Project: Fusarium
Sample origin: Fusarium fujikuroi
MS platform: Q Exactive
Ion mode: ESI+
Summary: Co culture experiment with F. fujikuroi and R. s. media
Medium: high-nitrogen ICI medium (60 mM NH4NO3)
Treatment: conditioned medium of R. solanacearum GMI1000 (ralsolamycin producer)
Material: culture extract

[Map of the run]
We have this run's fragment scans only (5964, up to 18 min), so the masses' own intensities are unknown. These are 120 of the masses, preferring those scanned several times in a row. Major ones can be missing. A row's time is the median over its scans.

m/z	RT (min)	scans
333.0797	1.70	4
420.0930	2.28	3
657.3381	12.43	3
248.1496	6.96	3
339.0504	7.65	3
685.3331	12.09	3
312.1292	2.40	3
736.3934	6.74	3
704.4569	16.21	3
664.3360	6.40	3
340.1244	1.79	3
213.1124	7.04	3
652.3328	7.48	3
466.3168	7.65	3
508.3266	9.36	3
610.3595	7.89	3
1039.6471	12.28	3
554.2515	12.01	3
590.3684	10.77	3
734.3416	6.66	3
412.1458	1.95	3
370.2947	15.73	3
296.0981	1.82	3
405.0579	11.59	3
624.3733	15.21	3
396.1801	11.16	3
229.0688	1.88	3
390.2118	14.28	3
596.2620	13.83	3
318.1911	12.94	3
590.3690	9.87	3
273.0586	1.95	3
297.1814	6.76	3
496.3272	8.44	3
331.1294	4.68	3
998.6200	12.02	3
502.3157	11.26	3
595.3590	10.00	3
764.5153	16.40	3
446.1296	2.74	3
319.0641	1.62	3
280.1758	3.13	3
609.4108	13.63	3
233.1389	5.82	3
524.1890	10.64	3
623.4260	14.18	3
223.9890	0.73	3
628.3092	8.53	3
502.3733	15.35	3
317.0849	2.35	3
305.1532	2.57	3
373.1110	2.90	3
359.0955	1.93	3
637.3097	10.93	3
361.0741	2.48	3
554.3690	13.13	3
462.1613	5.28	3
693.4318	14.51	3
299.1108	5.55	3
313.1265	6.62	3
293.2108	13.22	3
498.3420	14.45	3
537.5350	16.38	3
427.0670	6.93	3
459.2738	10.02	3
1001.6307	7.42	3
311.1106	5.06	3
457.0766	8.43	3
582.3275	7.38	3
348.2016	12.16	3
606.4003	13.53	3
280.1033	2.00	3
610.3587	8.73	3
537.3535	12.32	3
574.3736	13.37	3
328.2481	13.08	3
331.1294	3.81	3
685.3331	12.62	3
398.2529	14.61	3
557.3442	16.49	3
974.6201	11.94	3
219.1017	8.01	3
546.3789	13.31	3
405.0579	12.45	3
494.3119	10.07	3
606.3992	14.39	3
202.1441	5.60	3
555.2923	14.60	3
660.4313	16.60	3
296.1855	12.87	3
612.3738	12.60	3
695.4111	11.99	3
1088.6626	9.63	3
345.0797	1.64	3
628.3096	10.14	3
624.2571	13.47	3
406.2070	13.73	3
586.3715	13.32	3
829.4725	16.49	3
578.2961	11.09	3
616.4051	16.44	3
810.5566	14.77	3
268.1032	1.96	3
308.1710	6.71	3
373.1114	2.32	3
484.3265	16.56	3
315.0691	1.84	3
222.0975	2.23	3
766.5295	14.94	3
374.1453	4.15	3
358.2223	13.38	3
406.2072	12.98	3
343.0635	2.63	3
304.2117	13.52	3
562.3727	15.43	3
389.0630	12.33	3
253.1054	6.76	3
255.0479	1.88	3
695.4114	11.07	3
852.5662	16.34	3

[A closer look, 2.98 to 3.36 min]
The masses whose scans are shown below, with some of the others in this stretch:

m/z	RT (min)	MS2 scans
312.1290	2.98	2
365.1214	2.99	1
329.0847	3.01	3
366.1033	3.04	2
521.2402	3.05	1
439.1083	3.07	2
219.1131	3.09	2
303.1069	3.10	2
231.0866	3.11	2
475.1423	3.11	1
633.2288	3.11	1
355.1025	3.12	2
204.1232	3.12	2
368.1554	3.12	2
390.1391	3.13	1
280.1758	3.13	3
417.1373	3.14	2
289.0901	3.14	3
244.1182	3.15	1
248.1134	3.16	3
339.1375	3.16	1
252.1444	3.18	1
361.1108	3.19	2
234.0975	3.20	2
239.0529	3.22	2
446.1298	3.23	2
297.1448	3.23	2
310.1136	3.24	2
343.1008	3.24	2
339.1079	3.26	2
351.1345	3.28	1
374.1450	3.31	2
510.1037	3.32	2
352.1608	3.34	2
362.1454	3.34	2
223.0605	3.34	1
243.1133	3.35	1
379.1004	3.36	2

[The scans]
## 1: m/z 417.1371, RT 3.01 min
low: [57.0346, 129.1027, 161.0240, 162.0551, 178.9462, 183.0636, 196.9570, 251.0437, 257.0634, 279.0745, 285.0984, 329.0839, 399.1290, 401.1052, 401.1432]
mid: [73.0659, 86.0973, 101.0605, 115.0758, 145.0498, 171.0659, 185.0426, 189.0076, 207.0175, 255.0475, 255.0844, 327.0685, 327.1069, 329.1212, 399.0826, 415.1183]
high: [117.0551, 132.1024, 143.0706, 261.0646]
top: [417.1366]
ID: Precursor loses H2O to 399.1290, C6H10O5 to 255.0844. By mass alone: 171.0659 C8H11O4+, 132.1024 C6H14NO2+, 129.1027 C6H13N2O+, 117.0551 C5H9O3+, 115.0758 C6H11O2+, 101.0605 C5H9O2+, 86.0973 C5H12N+. Possible markers: 86.0973 (leucine or isoleucine immonium).

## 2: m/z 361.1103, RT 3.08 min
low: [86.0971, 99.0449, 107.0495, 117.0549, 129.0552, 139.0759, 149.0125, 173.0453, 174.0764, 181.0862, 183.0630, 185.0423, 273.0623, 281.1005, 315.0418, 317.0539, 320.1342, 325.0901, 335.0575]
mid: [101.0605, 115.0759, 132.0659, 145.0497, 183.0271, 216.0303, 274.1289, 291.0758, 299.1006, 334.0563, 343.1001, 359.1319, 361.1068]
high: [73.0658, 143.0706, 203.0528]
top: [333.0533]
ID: Precursor loses H2O to 343.1001. By mass alone: 132.0659 C5H10NO3+, 129.0552 C6H9O3+, 117.0549 C5H9O3+, 115.0759 C6H11O2+, 107.0495 C7H7O+, 101.0605 C5H9O2+, 99.0449 C5H7O2+, 86.0971 C5H12N+.

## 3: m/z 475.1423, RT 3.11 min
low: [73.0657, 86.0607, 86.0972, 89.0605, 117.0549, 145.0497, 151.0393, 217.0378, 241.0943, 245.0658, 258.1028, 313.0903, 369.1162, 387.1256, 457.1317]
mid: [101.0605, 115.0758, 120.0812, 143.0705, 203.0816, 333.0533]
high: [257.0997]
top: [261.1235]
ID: By mass alone: 120.0812 C8H10N+, 117.0549 C5H9O3+, 115.0758 C6H11O2+, 101.0605 C5H9O2+, 89.0605 C4H9O2+, 86.0972 C5H12N+, 86.0607 C4H8NO+, 73.0657 C4H9O+. Possible markers: 120.0812 (phenylalanine immonium).

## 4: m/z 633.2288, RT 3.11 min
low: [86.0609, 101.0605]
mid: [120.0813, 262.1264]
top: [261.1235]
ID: By mass alone: 120.0813 C8H10N+, 101.0605 C5H9O2+, 86.0609 C4H8NO+. Possible markers: 120.0813 (phenylalanine immonium).

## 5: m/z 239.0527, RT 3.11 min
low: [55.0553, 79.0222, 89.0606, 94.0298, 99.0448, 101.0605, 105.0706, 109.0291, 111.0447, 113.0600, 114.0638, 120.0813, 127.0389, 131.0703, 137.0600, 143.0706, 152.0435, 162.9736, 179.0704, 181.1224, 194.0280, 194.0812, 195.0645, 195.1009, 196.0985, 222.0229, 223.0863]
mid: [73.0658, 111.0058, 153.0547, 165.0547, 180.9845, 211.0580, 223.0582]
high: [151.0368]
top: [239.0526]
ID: Precursor loses CO to 211.0580. By mass alone: 113.0600 C6H9O2+, 111.0447 C6H7O2+, 109.0291 C6H5O2+, 101.0605 C5H9O2+, 99.0448 C5H7O2+, 89.0606 C4H9O2+. Ranked ion formulas (unconfirmed): C9H12NaO6+, score 0.10.

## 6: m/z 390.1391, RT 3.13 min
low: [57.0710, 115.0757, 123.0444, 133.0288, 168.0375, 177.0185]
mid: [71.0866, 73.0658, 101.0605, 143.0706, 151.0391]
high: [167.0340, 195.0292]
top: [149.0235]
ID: Likely formula C16H20O10 ([M+NH4]+, ion C16H24NO10+). Estimated probability 0.95.
Peak formulas, by exact mass: 57.0710 C4H9+; 71.0866 C5H11+; 73.0658 C4H9O+; 101.0605 C5H9O2+; 115.0757 C6H11O2+; 123.0444 C7H7O2+; 133.0288 C8H5O2+; 149.0235 C8H5O3+; 151.0391 C8H7O3+; 167.0340 C8H7O4+; 177.0185 C9H5O4+; 195.0292 C9H7O5+

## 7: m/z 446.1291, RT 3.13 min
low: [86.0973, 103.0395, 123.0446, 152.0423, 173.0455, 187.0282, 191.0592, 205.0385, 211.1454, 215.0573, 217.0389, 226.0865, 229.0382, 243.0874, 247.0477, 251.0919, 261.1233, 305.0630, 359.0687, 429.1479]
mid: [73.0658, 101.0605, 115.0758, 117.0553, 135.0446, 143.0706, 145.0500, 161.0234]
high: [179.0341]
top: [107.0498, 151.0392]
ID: Precursor ion composition C18H24NO12+; no structure assigned.
Peak formulas, by exact mass: 73.0658 C4H9O+; 101.0605 C5H9O2+; 103.0395 C4H7O3+; 107.0498 C7H7O+; 115.0758 C6H11O2+; 117.0553 C5H9O3+; 123.0446 C7H7O2+; 135.0446 C8H7O2+; 145.0500 C6H9O4+; 151.0392 C8H7O3+; 161.0234 C9H5O3+; 173.0455 C7H9O5+; 179.0341 C9H7O4+; 226.0865 C14H12NO2+; 243.0874 C11H15O6+; 251.0919 C13H15O5+

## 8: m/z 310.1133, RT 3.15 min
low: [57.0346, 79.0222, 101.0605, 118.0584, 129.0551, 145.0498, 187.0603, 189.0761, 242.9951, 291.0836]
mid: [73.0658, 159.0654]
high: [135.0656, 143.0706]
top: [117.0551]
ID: Likely formula C11H16O9 ([M+NH4]+, ion C11H20NO9+). Estimated probability 0.94.
Peak formulas, by exact mass: 57.0346 C3H5O+; 73.0658 C4H9O+; 101.0605 C5H9O2+; 117.0551 C5H9O3+; 129.0551 C6H9O3+; 135.0656 C5H11O4+; 145.0498 C6H9O4+; 159.0654 C7H11O4+; 187.0603 C8H11O5+; 189.0761 C8H13O5+

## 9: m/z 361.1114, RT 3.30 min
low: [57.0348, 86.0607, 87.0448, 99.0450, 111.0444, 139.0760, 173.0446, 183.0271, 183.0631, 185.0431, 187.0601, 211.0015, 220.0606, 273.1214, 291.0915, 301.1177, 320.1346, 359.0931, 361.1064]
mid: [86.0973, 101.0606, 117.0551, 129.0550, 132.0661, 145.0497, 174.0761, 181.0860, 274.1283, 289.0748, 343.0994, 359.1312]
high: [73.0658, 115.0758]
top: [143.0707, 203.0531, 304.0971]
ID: By mass alone: 132.0661 C5H10NO3+, 129.0550 C6H9O3+, 117.0551 C5H9O3+, 115.0758 C6H11O2+, 111.0444 C6H7O2+, 101.0606 C5H9O2+, 99.0450 C5H7O2+, 87.0448 C4H7O2+, 86.0973 C5H12N+, 86.0607 C4H8NO+. Possible markers: 86.0973 (leucine or isoleucine immonium).

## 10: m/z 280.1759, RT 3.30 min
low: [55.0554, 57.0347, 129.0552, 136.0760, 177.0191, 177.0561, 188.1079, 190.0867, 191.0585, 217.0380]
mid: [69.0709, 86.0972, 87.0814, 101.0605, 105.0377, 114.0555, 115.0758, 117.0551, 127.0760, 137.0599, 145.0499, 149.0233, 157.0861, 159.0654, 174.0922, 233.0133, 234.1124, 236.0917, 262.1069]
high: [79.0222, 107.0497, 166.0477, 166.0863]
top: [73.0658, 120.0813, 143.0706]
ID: Ion formula probably C12H26NO6+. This scan alone may not settle the call. Estimated probability 0.85.
Peak formulas, by exact mass: 55.0554 C4H7+; 57.0347 C3H5O+; 69.0709 C5H9+; 73.0658 C4H9O+; 87.0814 C5H11O+; 101.0605 C5H9O2+; 107.0497 C7H7O+; 115.0758 C6H11O2+; 117.0551 C5H9O3+; 127.0760 C7H11O2+; 129.0552 C6H9O3+; 137.0599 C8H9O2+; 145.0499 C6H9O4+; 166.0863 C9H12NO2+

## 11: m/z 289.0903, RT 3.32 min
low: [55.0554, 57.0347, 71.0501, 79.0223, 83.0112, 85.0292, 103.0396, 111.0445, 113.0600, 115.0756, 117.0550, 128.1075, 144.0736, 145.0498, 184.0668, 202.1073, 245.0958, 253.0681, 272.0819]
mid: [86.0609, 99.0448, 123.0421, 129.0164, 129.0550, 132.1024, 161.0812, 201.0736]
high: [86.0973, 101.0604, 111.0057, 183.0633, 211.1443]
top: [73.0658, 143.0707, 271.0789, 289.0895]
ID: By mass alone: 129.0550 C6H9O3+, 117.0550 C5H9O3+, 115.0756 C6H11O2+, 113.0600 C6H9O2+, 111.0445 C6H7O2+, 103.0396 C4H7O3+, 101.0604 C5H9O2+, 99.0448 C5H7O2+, 86.0973 C5H12N+, 86.0609 C4H8NO+, 85.0292 C4H5O2+, 71.0501 C4H7O+. Possible markers: 86.0973 (leucine or isoleucine immonium).

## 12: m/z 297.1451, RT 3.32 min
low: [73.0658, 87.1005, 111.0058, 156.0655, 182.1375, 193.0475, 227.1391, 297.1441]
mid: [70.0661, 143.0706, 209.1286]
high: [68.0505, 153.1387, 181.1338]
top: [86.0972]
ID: By mass alone: 153.1387 C9H17N2+, 86.0972 C5H12N+. Possible markers: 86.0972 (leucine or isoleucine immonium). Ranked ion formulas (unconfirmed): C14H21N2O5+, score 0.13.

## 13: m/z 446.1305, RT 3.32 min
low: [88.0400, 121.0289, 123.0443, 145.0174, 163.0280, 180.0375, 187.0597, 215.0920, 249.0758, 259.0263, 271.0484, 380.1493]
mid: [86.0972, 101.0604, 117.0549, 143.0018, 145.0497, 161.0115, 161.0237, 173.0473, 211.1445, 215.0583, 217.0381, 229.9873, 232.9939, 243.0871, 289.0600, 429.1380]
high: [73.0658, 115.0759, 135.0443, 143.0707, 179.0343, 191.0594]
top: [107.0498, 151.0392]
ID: By mass alone: 123.0443 C7H7O2+, 117.0549 C5H9O3+, 115.0759 C6H11O2+, 107.0498 C7H7O+, 101.0604 C5H9O2+, 88.0400 C3H6NO2+, 86.0972 C5H12N+.

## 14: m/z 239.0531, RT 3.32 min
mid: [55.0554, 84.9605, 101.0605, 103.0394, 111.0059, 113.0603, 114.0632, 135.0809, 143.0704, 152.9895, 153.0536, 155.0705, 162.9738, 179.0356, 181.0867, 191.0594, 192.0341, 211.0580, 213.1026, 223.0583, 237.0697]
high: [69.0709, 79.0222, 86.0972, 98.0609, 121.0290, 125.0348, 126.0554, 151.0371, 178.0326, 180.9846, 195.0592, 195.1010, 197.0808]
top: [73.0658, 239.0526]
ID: Precursor loses CO to 211.0580, C3H2O3 to 153.0536. By mass alone: 113.0603 C6H9O2+, 103.0394 C4H7O3+, 101.0605 C5H9O2+.

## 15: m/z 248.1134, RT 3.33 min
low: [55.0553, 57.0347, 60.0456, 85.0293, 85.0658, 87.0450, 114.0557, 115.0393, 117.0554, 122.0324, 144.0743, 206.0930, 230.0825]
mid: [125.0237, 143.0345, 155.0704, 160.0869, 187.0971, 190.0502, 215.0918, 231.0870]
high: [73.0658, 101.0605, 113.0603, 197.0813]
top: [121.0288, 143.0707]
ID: Precursor loses NH3 to 231.0870. By mass alone: 160.0869 C9H10N3+, 143.0345 C6H7O4+, 117.0554 C5H9O3+, 115.0393 C5H7O3+, 114.0557 C5H8NO2+, 113.0603 C6H9O2+, 101.0605 C5H9O2+, 87.0450 C4H7O2+, 85.0293 C4H5O2+.

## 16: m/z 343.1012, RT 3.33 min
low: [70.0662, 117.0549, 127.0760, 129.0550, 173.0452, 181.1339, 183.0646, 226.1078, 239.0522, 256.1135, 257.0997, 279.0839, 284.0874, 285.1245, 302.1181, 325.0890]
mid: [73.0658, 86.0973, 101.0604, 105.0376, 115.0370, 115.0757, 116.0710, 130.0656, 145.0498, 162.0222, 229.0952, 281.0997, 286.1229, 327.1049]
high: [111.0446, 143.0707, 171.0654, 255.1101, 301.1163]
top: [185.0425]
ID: By mass alone: 173.0452 C7H9O5+, 130.0656 C9H8N+, 129.0550 C6H9O3+, 127.0760 C7H11O2+, 117.0549 C5H9O3+, 116.0710 C5H10NO2+, 115.0757 C6H11O2+, 111.0446 C6H7O2+, 101.0604 C5H9O2+, 86.0973 C5H12N+. Possible markers: 130.0656 (indole methylene), 86.0973 (leucine or isoleucine immonium).

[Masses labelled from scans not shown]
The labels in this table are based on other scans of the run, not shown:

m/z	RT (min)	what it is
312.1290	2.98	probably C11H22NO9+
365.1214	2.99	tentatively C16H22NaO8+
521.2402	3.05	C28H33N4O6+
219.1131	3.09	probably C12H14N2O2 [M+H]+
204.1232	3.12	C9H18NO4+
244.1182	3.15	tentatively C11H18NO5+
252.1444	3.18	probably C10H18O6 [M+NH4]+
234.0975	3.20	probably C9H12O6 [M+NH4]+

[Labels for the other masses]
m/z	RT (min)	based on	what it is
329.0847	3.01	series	probably a PEG-type polymer or detergent, one of a series 44.026 Da apart in neutral mass
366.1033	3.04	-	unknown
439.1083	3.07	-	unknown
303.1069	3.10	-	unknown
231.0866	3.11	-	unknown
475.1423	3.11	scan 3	unknown
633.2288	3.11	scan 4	unknown
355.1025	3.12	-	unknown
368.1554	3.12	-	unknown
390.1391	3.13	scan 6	probably C16H20O10 [M+NH4]+
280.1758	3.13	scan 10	tentatively C12H26NO6+
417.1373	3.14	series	probably a PEG-type polymer or detergent, one of a series 44.026 Da apart in neutral mass
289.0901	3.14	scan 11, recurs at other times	unknown (perhaps background, or a peak's tail)
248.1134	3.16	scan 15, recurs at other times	unknown (perhaps background, or a peak's tail)
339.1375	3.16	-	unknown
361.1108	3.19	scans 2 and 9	unknown
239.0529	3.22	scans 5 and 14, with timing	probably [M+Na]+ of the molecule that gives 234.0975 (C9H12O6)
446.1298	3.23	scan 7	C18H24NO12+
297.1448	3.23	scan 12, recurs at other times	unknown (perhaps background, or a peak's tail)
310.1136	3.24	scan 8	probably C11H16O9 [M+NH4]+
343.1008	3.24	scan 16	unknown
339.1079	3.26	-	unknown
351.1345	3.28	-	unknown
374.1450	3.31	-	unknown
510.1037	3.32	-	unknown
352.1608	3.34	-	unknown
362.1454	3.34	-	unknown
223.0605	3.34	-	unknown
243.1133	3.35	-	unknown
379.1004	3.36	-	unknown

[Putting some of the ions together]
- At 3.20 min, 2 masses probably come from one molecule, C9H12O6: 234.0975 [M+NH4]+ and 239.0529 [M+Na]+.